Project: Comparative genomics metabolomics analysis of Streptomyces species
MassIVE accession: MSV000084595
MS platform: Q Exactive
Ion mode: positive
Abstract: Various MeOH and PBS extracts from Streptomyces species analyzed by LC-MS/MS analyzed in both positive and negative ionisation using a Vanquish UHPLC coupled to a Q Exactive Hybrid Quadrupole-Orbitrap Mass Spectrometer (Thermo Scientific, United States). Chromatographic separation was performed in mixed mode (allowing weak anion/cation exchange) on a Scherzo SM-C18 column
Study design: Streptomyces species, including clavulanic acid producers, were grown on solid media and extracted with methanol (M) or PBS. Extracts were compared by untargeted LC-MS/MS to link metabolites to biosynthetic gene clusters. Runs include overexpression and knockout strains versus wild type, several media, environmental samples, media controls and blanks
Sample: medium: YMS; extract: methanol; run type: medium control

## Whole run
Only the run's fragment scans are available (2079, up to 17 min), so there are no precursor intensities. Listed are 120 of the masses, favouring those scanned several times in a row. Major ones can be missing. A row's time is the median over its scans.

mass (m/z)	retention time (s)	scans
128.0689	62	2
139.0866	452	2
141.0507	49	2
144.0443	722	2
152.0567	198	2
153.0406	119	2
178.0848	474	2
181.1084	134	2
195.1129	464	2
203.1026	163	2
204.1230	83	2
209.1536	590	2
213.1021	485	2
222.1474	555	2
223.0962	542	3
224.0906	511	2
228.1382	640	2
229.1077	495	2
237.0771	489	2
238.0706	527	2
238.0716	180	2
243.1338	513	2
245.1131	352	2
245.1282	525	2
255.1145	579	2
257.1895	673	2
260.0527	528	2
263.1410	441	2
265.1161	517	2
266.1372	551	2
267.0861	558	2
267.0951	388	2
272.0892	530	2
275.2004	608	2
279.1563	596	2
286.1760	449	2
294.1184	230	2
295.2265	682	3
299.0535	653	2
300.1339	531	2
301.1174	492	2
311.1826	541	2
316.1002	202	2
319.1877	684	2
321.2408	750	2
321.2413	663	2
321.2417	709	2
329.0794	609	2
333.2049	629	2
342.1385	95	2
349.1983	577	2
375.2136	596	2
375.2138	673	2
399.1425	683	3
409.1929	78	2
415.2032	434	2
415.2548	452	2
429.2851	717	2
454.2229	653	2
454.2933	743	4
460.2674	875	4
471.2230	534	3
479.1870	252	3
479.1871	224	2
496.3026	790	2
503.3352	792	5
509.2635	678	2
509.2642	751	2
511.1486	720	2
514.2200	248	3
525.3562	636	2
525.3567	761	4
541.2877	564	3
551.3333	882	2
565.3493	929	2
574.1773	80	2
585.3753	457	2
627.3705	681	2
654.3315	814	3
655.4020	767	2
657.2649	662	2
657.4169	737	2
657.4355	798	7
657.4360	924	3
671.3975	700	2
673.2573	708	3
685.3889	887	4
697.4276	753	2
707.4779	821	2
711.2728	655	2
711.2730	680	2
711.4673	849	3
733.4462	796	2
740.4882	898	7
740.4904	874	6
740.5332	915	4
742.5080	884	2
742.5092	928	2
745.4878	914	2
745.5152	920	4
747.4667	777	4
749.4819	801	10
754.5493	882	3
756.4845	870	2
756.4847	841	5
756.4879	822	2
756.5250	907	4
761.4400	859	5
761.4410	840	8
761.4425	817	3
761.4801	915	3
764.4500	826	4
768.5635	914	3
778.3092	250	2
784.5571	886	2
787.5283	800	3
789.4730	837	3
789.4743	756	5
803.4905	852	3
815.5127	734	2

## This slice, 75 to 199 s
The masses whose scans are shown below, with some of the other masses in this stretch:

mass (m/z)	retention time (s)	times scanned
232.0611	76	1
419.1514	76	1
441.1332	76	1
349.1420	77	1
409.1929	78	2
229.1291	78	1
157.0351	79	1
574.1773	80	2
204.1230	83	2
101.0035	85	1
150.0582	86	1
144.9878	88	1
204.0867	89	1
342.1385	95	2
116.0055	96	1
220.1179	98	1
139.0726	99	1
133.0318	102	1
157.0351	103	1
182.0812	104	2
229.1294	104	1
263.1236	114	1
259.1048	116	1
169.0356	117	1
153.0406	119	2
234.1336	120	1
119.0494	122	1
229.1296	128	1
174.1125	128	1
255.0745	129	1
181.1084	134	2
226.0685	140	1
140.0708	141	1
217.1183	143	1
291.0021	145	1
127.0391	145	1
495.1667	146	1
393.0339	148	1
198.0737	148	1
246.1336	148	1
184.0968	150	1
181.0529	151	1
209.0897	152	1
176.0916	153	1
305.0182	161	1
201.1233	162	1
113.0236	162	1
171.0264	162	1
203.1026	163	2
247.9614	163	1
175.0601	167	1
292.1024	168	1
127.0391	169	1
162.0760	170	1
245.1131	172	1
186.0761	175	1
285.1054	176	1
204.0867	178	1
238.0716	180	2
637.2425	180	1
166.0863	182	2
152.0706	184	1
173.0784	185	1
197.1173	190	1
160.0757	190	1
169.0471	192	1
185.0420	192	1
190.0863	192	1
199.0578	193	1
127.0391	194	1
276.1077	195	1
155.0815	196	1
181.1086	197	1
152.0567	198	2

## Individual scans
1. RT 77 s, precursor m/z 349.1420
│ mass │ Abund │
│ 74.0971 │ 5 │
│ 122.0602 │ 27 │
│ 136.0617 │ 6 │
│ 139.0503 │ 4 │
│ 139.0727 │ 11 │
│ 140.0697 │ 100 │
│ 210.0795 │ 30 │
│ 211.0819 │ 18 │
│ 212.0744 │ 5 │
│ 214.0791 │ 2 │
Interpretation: By mass alone: 136.0617 C5H6N5+, 122.0602 C7H8NO+. No confident formula. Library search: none.

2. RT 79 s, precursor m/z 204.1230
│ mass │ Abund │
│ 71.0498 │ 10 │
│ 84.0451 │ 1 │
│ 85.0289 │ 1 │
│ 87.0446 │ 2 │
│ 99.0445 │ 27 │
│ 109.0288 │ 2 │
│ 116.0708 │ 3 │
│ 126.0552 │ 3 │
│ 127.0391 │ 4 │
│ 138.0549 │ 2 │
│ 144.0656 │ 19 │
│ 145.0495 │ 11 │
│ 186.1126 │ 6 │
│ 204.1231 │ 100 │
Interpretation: Ion formula C9H18NO4+; adduct and structure open. Confidence 0.99.
Peaks:
  71.0498: C4H7O+ (loss of C5H11NO3)
  84.0451: C4H6NO+ (loss of C5H12O3)
  87.0446: C4H7O2+ (loss of C5H11NO2)
  99.0445: C5H7O2+ (loss of C4H11NO2)
  109.0288: C6H5O2+
  116.0708: C5H10NO2+ (loss of C4H8O2)
  126.0552: C6H8NO2+
  127.0391: C6H7O3+
  138.0549: C7H8NO2+
  144.0656: C6H10NO3+ (loss of C3H8O)
  145.0495: C6H9O4+ (loss of C3H9N)
  186.1126: C9H16NO3+ (loss of H2O)
  204.1231: C9H18NO4+ (precursor)

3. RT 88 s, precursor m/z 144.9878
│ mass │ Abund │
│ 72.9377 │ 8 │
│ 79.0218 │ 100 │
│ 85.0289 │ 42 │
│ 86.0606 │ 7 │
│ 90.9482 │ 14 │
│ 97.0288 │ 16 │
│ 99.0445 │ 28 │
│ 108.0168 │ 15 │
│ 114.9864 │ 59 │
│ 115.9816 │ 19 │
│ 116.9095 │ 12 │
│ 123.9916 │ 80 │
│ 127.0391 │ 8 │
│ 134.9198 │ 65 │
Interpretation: No confident formula. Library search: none.

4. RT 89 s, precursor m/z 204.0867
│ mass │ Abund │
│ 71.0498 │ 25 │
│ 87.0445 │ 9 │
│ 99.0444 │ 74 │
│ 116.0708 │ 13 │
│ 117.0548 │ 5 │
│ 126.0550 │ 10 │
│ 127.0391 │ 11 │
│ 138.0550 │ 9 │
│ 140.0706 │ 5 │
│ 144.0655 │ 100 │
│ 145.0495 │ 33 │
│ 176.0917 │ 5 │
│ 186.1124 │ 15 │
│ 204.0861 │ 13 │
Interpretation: Ion formula C8H14NO5+; adduct and structure open. Confidence 1.00.
Peaks:
  71.0498: C4H7O+ (loss of C4H7NO4)
  87.0445: C4H7O2+ (loss of C4H7NO3)
  99.0444: C5H7O2+ (loss of C3H7NO3)
  116.0708: C5H10NO2+ (loss of C3H4O3)
  117.0548: C5H9O3+ (loss of C3H5NO2)
  126.0550: C6H8NO2+ (loss of C2H6O3)
  127.0391: C6H7O3+ (loss of C2H7NO2)
  138.0550: C7H8NO2+
  140.0706: C7H10NO2+ (loss of CH2O2 + H2O)
  144.0655: C6H10NO3+ (loss of C2H4O2)
  145.0495: C6H9O4+ (loss of C2H5NO)
  176.0917: C7H14NO4+ (loss of CO)
  204.0861: C8H14NO5+ (precursor)

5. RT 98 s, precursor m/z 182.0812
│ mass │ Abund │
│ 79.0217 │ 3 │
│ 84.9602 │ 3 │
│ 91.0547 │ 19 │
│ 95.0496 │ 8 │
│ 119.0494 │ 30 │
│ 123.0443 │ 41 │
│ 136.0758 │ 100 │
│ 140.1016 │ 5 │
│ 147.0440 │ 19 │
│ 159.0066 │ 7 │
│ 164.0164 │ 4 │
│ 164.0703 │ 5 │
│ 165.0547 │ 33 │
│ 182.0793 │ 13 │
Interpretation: C9H11NO3, seen as [M+H]+. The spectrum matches Tyrosine, NC(Cc1ccc(O)cc1)C(=O)O (MSI level 2). Belongs to Organic acids and derivatives / Carboxylic acids and derivatives.
Peaks:
  91.0547: C7H7+ (loss of C2H5NO3)
  95.0496: C6H7O+ (loss of C3H5NO2)
  119.0494: C8H7O+ (loss of CH5NO2)
  123.0443: C7H7O2+ (loss of C2H5NO)
  136.0758: C8H10NO+ (loss of CH2O2)
  147.0440: C9H7O2+ (loss of H2O + NH3)
  165.0547: C9H9O3+ (loss of NH3)
  182.0793: C9H12NO3+ (precursor)

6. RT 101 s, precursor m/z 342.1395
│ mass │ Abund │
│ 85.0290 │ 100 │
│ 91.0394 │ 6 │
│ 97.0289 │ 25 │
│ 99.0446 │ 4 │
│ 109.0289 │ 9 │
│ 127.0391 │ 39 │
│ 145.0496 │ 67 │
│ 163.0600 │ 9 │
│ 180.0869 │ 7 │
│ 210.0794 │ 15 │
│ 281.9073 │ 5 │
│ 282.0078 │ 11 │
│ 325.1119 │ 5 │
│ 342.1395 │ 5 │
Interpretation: C12H24NO10+; most likely C12H20O10 as [M+NH4]+. No structure assigned. Confidence 0.98.
Structure candidates for C12H20O10 [M+NH4]+, most likely first:
  5% OCC1OC(OC2(CO)OC3COC2C3O)C(O)C(O)C1O
  5% OCC1OC(OC2C3COC(O3)C(O)C2O)C(O)C(O)C1O
  4% OCC1OC2OC3C(OC(CO)C(O)C3O)OC2C(O)C1O
  86% something else
Peaks:
  85.0290: C4H5O2+
  91.0394: C3H7O3+
  97.0289: C5H5O2+
  99.0446: C5H7O2+
  109.0289: C6H5O2+
  127.0391: C6H7O3+
  145.0496: C6H9O4+ (loss of C6H15NO6)
  163.0600: C6H11O5+ (loss of C6H13NO5)
  180.0869: C6H14NO5+ (loss of C6H10O5)
  342.1395: C12H24NO10+ (precursor)

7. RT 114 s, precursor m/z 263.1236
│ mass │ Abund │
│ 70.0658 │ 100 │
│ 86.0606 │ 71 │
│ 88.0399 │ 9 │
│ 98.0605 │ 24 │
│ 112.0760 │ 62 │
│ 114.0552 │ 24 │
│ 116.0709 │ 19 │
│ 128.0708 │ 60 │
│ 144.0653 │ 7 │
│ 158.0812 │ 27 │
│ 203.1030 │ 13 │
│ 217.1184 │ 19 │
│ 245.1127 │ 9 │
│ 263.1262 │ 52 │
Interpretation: Neutral losses: CH2O2 to 217.1184, C2H4O2 to 203.1030. By mass alone: 158.0812 C7H12NO3+, 144.0653 C6H10NO3+, 128.0708 C6H10NO2+, 116.0709 C5H10NO2+, 114.0552 C5H8NO2+, 112.0760 C6H10NO+, 98.0605 C5H8NO+, 88.0399 C3H6NO2+, 86.0606 C4H8NO+. No confident formula. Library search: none.

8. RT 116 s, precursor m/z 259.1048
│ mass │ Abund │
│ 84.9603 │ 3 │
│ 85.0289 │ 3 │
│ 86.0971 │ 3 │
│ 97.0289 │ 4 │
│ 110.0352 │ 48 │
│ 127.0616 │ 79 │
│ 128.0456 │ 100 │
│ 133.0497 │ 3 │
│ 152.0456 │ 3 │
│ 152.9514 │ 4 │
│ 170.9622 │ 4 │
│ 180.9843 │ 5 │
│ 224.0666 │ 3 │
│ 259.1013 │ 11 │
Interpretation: Likely Acadesine, NC(=O)c1ncn(C2OC(CO)C(O)C2O)c1N or a close isomer (C9H14N4O5, [M+H]+). Confidence 0.74. Class: Purine nucleosides.
Structure candidates for C9H14N4O5 [M+H]+, most likely first:
  48% Acadesine, NC(=O)c1ncn(C2OC(CO)C(O)C2O)c1N
  52% something else
Peaks:
  97.0289: C5H5O2+ (loss of C4H10N4O3)
  110.0352: C4H4N3O+ (loss of C5H11NO4)
  127.0616: C4H7N4O+ (loss of C5H8O4)
  128.0456: C4H6N3O2+ (loss of C5H9NO3)
  259.1013: C9H15N4O5+ (precursor)

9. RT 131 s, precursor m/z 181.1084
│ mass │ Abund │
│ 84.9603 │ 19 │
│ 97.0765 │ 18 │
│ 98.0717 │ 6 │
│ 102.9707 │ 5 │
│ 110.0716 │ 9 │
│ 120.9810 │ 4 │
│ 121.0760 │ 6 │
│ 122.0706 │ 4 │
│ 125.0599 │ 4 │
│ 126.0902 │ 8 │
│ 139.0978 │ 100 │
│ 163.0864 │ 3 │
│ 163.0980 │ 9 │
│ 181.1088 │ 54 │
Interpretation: Ion formula C8H13N4O+; adduct and structure open. Confidence 1.00.
Peaks:
  97.0765: C5H9N2+ (loss of C3H4N2O)
  98.0717: C4H8N3+ (loss of C4H5NO)
  110.0716: C5H8N3+ (loss of C3H5NO)
  121.0760: C7H9N2+ (loss of CH4N2O)
  139.0978: C6H11N4+ (loss of C2H2O)
  163.0980: C8H11N4+ (loss of H2O)
  181.1088: C8H13N4O+ (precursor)

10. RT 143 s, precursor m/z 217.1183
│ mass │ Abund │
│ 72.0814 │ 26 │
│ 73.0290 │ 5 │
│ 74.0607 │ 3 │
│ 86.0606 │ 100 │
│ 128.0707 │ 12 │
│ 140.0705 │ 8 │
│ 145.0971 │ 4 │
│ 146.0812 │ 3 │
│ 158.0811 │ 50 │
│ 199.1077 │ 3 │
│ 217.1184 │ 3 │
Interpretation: C9H17N2O4+; most likely C9H16N2O4 as [M+H]+. No structure assigned. Confidence 0.87. Class: Carboxylic acids and derivatives.
Structure candidates for C9H16N2O4 [M+H]+, most likely first:
  16% CC(=O)NCCCC(=O)NC(C)C(=O)O (in silico)
  84% something else
Peaks:
  72.0814: C4H10N+ (loss of C5H7NO4)
  73.0290: C3H5O2+ (loss of C6H12N2O2)
  86.0606: C4H8NO+ (loss of C5H9NO3)
  128.0707: C6H10NO2+ (loss of C3H7NO2)
  140.0705: C7H10NO2+ (loss of C2H7NO2)
  158.0811: C7H12NO3+ (loss of C2H5NO)
  217.1184: C9H17N2O4+ (precursor)

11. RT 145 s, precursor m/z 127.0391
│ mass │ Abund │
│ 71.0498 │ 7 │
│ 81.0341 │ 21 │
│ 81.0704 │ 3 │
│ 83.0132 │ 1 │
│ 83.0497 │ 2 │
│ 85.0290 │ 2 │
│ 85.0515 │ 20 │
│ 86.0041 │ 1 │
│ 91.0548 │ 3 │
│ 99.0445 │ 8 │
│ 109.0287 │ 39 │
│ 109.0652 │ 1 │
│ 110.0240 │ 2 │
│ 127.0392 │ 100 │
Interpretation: Ion formula C6H7O3+; adduct and structure open. Confidence 1.00. Class: Phenols.
Peaks:
  71.0498: C4H7O+ (loss of C2O2)
  81.0341: C5H5O+ (loss of CH2O2)
  83.0497: C5H7O+ (loss of CO2)
  85.0290: C4H5O2+ (loss of C2H2O)
  99.0445: C5H7O2+ (loss of CO)
  109.0287: C6H5O2+ (loss of H2O)
  127.0392: C6H7O3+ (precursor)

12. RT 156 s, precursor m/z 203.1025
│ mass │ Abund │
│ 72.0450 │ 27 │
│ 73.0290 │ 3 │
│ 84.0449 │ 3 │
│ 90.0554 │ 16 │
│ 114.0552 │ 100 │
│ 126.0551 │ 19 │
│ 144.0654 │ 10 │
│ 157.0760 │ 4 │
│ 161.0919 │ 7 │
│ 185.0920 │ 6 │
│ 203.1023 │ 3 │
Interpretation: C8H15N2O4+; most likely C8H14N2O4 as [M+H]+. No structure assigned. Confidence 0.95. Class: Carboxylic acids and derivatives.
Structure candidates for C8H14N2O4 [M+H]+, most likely first:
  48% 3-(3-acetamidopropanoylamino)propanoic acid, CC(=O)NCCC(=O)NCCC(=O)O
  52% something else
Peaks:
  72.0450: C3H6NO+ (loss of C5H9NO3)
  90.0554: C3H8NO2+ (loss of C5H7NO2)
  114.0552: C5H8NO2+ (loss of C3H7NO2)
  126.0551: C6H8NO2+ (loss of C2H7NO2)
  144.0654: C6H10NO3+ (loss of C2H5NO)
  161.0919: C6H13N2O3+ (loss of C2H2O)
  185.0920: C8H13N2O3+ (loss of H2O)
  203.1023: C8H15N2O4+ (precursor)

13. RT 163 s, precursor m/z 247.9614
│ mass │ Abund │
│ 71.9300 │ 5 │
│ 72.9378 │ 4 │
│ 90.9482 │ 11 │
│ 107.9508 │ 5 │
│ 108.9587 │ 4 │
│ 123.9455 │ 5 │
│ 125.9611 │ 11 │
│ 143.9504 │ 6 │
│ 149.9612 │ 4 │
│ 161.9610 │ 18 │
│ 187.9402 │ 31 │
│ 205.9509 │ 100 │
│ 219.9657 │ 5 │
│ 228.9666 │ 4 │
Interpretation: Reads as inorganic or metal-containing ion. Confidence 0.80.

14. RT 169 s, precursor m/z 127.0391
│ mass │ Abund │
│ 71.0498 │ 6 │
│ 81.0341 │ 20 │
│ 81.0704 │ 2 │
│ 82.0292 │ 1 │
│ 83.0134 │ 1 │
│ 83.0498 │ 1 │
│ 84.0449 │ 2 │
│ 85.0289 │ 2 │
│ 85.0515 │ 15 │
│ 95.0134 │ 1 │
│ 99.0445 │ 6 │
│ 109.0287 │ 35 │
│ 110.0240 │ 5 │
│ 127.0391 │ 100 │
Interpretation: Ion formula C6H7O3+; adduct and structure open. Confidence 1.00.
Peaks:
  71.0498: C4H7O+ (loss of C2O2)
  81.0341: C5H5O+ (loss of CH2O2)
  85.0289: C4H5O2+ (loss of C2H2O)
  99.0445: C5H7O2+ (loss of CO)
  109.0287: C6H5O2+ (loss of H2O)
  127.0391: C6H7O3+ (precursor)

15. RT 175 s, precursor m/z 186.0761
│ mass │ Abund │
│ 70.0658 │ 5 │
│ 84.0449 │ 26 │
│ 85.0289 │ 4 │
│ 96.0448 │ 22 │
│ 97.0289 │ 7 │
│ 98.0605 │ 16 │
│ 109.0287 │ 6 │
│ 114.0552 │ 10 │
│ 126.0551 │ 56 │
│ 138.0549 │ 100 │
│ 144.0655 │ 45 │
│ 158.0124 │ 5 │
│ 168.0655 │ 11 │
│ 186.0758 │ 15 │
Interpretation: Ion formula C8H12NO4+; adduct and structure open. Confidence 1.00. Class: Organooxygen compounds.
Peaks:
  70.0658: C4H8N+ (loss of C4H4O4)
  84.0449: C4H6NO+ (loss of C4H6O3)
  96.0448: C5H6NO+ (loss of C3H6O3)
  97.0289: C5H5O2+ (loss of C3H7NO2)
  98.0605: C5H8NO+ (loss of C3H4O3)
  109.0287: C6H5O2+ (loss of C2H7NO2)
  114.0552: C5H8NO2+ (loss of C3H4O2)
  126.0551: C6H8NO2+ (loss of C2H4O2)
  138.0549: C7H8NO2+ (loss of CH4O2)
  144.0655: C6H10NO3+ (loss of C2H2O)
  168.0655: C8H10NO3+ (loss of H2O)
  186.0758: C8H12NO4+ (precursor)

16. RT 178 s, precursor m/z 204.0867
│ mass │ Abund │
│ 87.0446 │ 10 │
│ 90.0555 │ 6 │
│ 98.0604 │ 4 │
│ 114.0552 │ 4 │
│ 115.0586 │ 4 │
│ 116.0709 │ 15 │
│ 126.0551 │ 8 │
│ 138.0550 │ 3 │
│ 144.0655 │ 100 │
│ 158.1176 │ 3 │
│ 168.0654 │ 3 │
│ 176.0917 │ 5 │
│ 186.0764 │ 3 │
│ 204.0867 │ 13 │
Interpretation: Ion formula C8H14NO5+; adduct and structure open. Confidence 1.00.
Peaks:
  87.0446: C4H7O2+ (loss of C4H7NO3)
  90.0555: C3H8NO2+ (loss of C5H6O3)
  114.0552: C5H8NO2+ (loss of C3H6O3)
  116.0709: C5H10NO2+ (loss of C3H4O3)
  126.0551: C6H8NO2+ (loss of C2H6O3)
  144.0655: C6H10NO3+ (loss of C2H4O2)
  176.0917: C7H14NO4+ (loss of CO)
  204.0867: C8H14NO5+ (precursor)

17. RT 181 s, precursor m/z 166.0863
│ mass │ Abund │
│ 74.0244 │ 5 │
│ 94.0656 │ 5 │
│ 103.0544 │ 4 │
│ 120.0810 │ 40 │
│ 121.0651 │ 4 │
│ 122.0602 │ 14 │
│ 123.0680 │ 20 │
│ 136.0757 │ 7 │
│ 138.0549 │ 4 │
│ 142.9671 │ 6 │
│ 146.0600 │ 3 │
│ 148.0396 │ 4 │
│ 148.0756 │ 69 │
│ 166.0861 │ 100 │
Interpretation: C9H12NO2+; most likely C9H11NO2 as [M+H]+. No structure assigned. Confidence 0.73.
Structure candidates for C9H11NO2 [M+H]+, most likely first:
  21% 2-(3-hydroxyprop-1-enyl)-6-methylpyridin-3-ol, Cc1ccc(O)c(C=CCO)n1
  3% 4-amino-2-(3-hydroxyprop-1-enyl)phenol, Nc1ccc(O)c(C=CCO)c1
  76% something else
Peaks:
  74.0244: C2H4NO2+ (loss of C7H8)
  94.0656: C6H8N+ (loss of C3H4O2)
  103.0544: C8H7+ (loss of CH5NO2)
  120.0810: C8H10N+ (loss of CH2O2)
  121.0651: C8H9O+ (loss of CH3NO)
  122.0602: C7H8NO+ (loss of C2H4O)
  123.0680: C7H9NO+•
  136.0757: C8H10NO+ (loss of CH2O)
  138.0549: C7H8NO2+ (loss of C2H4)
  148.0756: C9H10NO+ (loss of H2O)
  166.0861: C9H12NO2+ (precursor)

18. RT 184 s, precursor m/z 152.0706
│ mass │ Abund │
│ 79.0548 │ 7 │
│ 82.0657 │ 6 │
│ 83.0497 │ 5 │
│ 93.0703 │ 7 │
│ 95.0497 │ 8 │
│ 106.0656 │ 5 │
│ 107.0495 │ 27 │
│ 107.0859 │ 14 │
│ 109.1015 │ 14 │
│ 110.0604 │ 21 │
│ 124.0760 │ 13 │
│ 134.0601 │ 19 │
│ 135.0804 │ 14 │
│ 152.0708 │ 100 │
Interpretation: Ion formula C8H10NO2+; adduct and structure open. Confidence 1.00.
Peaks:
  79.0548: C6H7+ (loss of C2H3NO2)
  82.0657: C5H8N+ (loss of C3H2O2)
  83.0497: C5H7O+ (loss of C3H3NO)
  93.0703: C7H9+ (loss of CHNO2)
  95.0497: C6H7O+ (loss of C2H3NO)
  106.0656: C7H8N+ (loss of CH2O2)
  107.0495: C7H7O+ (loss of CH3NO)
  110.0604: C6H8NO+ (loss of C2H2O)
  124.0760: C7H10NO+ (loss of CO)
  134.0601: C8H8NO+ (loss of H2O)
  152.0708: C8H10NO2+ (precursor)

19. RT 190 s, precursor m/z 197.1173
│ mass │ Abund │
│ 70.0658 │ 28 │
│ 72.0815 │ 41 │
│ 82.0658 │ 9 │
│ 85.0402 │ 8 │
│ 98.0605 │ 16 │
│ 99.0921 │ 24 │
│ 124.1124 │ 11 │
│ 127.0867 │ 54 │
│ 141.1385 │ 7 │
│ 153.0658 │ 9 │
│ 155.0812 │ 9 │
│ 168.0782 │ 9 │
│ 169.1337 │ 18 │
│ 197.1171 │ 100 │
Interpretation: By mass alone: 153.0658 C7H9N2O2+, 127.0867 C6H11N2O+, 124.1124 C8H14N+. No confident formula. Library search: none.

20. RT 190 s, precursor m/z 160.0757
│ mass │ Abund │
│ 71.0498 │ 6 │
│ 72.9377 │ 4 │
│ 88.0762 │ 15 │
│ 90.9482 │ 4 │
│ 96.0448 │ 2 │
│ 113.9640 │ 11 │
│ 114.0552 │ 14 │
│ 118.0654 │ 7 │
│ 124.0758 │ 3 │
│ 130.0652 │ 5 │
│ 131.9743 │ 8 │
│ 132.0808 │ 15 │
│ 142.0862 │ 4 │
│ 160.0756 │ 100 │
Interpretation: C10H10NO+; most likely C10H9NO as [M+H]+. No structure assigned.

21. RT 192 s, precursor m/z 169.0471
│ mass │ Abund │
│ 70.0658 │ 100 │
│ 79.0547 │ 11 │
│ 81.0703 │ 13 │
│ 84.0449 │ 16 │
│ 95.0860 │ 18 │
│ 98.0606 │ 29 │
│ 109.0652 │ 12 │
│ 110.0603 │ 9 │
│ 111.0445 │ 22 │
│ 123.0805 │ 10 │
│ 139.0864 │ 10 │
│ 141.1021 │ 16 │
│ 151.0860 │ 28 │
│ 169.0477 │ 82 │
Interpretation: No confident formula. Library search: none.

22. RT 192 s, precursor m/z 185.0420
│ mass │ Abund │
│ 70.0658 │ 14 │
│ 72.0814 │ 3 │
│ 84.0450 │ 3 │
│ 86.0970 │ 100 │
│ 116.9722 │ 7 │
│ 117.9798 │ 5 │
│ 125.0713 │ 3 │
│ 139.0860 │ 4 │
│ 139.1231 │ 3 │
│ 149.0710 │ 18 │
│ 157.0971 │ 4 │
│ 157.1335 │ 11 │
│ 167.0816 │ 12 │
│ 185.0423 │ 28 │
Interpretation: Reads as inorganic or metal-containing ion. A better scan would help confirm this. Confidence 0.78.

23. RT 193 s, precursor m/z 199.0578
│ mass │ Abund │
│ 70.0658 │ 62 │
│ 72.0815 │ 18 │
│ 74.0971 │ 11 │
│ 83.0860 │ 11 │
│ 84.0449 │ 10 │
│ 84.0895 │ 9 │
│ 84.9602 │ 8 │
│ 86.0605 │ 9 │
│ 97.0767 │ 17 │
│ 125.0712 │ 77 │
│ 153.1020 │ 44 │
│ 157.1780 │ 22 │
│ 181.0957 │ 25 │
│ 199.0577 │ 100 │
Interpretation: By mass alone: 125.0712 C6H9N2O+. No confident formula. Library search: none.

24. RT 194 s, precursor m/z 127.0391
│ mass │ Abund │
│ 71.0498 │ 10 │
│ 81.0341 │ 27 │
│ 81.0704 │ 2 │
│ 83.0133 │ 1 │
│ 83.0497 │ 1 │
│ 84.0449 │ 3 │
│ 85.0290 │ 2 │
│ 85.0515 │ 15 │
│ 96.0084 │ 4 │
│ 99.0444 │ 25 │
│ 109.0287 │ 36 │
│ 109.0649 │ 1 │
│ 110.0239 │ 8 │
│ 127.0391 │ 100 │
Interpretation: Ion formula C6H7O3+; adduct and structure open. Confidence 1.00.
Peaks:
  71.0498: C4H7O+ (loss of C2O2)
  81.0341: C5H5O+ (loss of CH2O2)
  85.0290: C4H5O2+ (loss of C2H2O)
  99.0444: C5H7O2+ (loss of CO)
  109.0287: C6H5O2+ (loss of H2O)
  127.0391: C6H7O3+ (precursor)

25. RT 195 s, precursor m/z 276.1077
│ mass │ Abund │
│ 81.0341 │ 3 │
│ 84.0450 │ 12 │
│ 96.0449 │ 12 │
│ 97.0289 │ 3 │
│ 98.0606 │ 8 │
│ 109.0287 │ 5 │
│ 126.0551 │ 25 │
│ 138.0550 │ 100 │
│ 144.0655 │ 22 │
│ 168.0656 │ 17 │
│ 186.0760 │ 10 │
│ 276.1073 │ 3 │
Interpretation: Ion formula C11H18NO7+; adduct and structure open. Confidence 1.00. Class: Organooxygen compounds.
Peaks:
  84.0450: C4H6NO+ (loss of C7H12O6)
  96.0449: C5H6NO+ (loss of C6H12O6)
  98.0606: C5H8NO+ (loss of C6H10O6)
  109.0287: C6H5O2+ (loss of C5H13NO5)
  126.0551: C6H8NO2+ (loss of C5H10O5)
  138.0550: C7H8NO2+ (loss of C4H10O5)
  144.0655: C6H10NO3+ (loss of C5H8O4)
  168.0656: C8H10NO3+ (loss of C3H8O4)
  186.0760: C8H12NO4+ (loss of C3H6O3)
  276.1073: C11H18NO7+ (precursor)

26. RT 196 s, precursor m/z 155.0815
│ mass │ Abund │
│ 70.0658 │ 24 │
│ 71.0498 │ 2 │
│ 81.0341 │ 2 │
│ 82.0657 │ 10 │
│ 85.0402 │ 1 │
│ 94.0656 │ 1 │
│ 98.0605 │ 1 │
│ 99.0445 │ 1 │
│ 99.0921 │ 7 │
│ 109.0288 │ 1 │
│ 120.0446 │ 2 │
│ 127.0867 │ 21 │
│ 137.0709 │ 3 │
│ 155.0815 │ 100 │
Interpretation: Likely Cyclo-prolylglycine, O=C1NCC(=O)N2CCCC12 or a close isomer (C7H10N2O2, [M+H]+). Confidence 0.90. Class: Carboxylic acids and derivatives.
Peaks:
  70.0658: C4H8N+ (loss of C3H3NO2)
  71.0498: C4H7O+ (loss of C3H4N2O)
  81.0341: C5H5O+ (loss of C2H6N2O)
  82.0657: C5H8N+ (loss of C2H3NO2)
  85.0402: C3H5N2O+ (loss of C4H6O)
  98.0605: C5H8NO+ (loss of C2H3NO)
  99.0445: C5H7O2+ (loss of C2H4N2)
  99.0921: C5H11N2+ (loss of C2O2)
  109.0288: C6H5O2+ (loss of CH6N2)
  120.0446: C7H6NO+ (loss of H2O + NH3)
  127.0867: C6H11N2O+ (loss of CO)
  137.0709: C7H9N2O+ (loss of H2O)
  155.0815: C7H11N2O2+ (precursor)

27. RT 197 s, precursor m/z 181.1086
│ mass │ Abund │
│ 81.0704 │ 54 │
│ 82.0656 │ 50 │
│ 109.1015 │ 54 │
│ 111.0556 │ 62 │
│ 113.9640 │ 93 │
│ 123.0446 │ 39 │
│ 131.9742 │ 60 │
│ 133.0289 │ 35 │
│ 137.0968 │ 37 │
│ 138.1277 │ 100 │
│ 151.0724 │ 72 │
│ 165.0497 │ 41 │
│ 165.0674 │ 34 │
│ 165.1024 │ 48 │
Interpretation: Ion formula C8H13N4O+; adduct and structure open. A better scan would help confirm this. Some main peaks are unassigned, so the spectrum may be mixed.

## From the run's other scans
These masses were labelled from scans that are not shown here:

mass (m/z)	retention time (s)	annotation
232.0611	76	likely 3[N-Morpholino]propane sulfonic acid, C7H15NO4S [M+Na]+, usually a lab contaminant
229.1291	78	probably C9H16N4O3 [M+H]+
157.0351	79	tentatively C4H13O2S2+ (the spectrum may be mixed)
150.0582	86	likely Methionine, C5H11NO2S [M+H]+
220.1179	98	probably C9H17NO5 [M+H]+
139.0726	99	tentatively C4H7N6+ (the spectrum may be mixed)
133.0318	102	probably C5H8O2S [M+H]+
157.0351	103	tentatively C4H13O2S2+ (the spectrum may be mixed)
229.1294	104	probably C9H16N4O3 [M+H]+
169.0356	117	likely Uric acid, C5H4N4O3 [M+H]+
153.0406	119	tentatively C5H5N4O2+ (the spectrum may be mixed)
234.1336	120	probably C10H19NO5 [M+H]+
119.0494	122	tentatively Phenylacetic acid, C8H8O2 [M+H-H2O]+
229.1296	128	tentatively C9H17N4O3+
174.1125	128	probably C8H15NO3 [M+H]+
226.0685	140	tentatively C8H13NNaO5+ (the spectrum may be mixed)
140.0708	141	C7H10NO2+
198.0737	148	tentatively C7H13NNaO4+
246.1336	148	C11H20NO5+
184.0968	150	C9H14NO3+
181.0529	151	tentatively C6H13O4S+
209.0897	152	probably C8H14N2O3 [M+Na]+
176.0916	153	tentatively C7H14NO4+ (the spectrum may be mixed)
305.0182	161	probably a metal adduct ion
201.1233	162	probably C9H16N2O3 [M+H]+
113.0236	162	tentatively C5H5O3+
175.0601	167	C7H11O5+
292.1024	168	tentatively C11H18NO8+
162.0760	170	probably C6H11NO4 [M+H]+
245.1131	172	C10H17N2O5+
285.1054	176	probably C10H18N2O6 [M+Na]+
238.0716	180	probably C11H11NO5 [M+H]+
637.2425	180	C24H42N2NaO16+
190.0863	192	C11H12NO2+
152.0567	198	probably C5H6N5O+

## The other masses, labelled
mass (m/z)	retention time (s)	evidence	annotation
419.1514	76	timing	probably [2M+H]+ of the molecule that gives 232.0611 (likely 3[N-Morpholino]propane sulfonic acid), usually a lab contaminant
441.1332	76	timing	probably [2M+Na]+ of the molecule that gives 232.0611 (likely 3[N-Morpholino]propane sulfonic acid), usually a lab contaminant
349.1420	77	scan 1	unknown
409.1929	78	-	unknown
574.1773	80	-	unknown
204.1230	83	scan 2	C9H18NO4+
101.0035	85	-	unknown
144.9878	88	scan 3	unknown
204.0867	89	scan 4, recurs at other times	C8H14NO5+ (perhaps background, or a peak's tail)
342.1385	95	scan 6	probably C12H20O10 [M+NH4]+
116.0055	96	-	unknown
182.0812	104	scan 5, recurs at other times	putatively Tyrosine, C9H11NO3 [M+H]+ (perhaps background, or a peak's tail)
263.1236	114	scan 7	unknown
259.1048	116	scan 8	likely Acadesine or an isomer, C9H14N4O5 [M+H]+
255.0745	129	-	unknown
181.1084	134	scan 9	C8H13N4O+
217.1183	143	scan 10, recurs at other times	probably C9H16N2O4 [M+H]+ (perhaps background, or a peak's tail)
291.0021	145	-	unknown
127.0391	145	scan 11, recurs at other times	C6H7O3+ (perhaps background, or a peak's tail)
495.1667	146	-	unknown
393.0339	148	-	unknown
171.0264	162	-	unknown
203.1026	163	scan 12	probably C8H14N2O4 [M+H]+
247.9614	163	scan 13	probably an inorganic or metal-containing ion
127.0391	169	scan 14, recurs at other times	C6H7O3+ (perhaps background, or a peak's tail)
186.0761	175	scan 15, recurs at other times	C8H12NO4+ (perhaps background, or a peak's tail)
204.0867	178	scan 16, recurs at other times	C8H14NO5+ (perhaps background, or a peak's tail)
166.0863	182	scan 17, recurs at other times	probably C9H11NO2 [M+H]+ (perhaps background, or a peak's tail)
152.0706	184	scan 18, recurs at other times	C8H10NO2+ (perhaps background, or a peak's tail)
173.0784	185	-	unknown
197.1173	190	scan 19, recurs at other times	unknown (perhaps background, or a peak's tail)
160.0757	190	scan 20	probably C10H9NO [M+H]+
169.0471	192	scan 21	unknown
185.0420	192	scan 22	probably an inorganic or metal-containing ion
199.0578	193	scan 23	unknown
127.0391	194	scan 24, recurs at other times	C6H7O3+ (perhaps background, or a peak's tail)
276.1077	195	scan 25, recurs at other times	C11H18NO7+ (perhaps background, or a peak's tail)
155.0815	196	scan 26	likely Cyclo-prolylglycine or an isomer, C7H10N2O2 [M+H]+
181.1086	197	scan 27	probably C8H13N4O+ (the spectrum may be mixed)

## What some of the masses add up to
- At 76 s, 3 masses probably come from one molecule, likely 3[N-Morpholino]propane sulfonic acid (C7H15NO4S), usually a lab contaminant: 232.0611 [M+Na]+, 419.1514 [2M+H]+ and 441.1332 [2M+Na]+.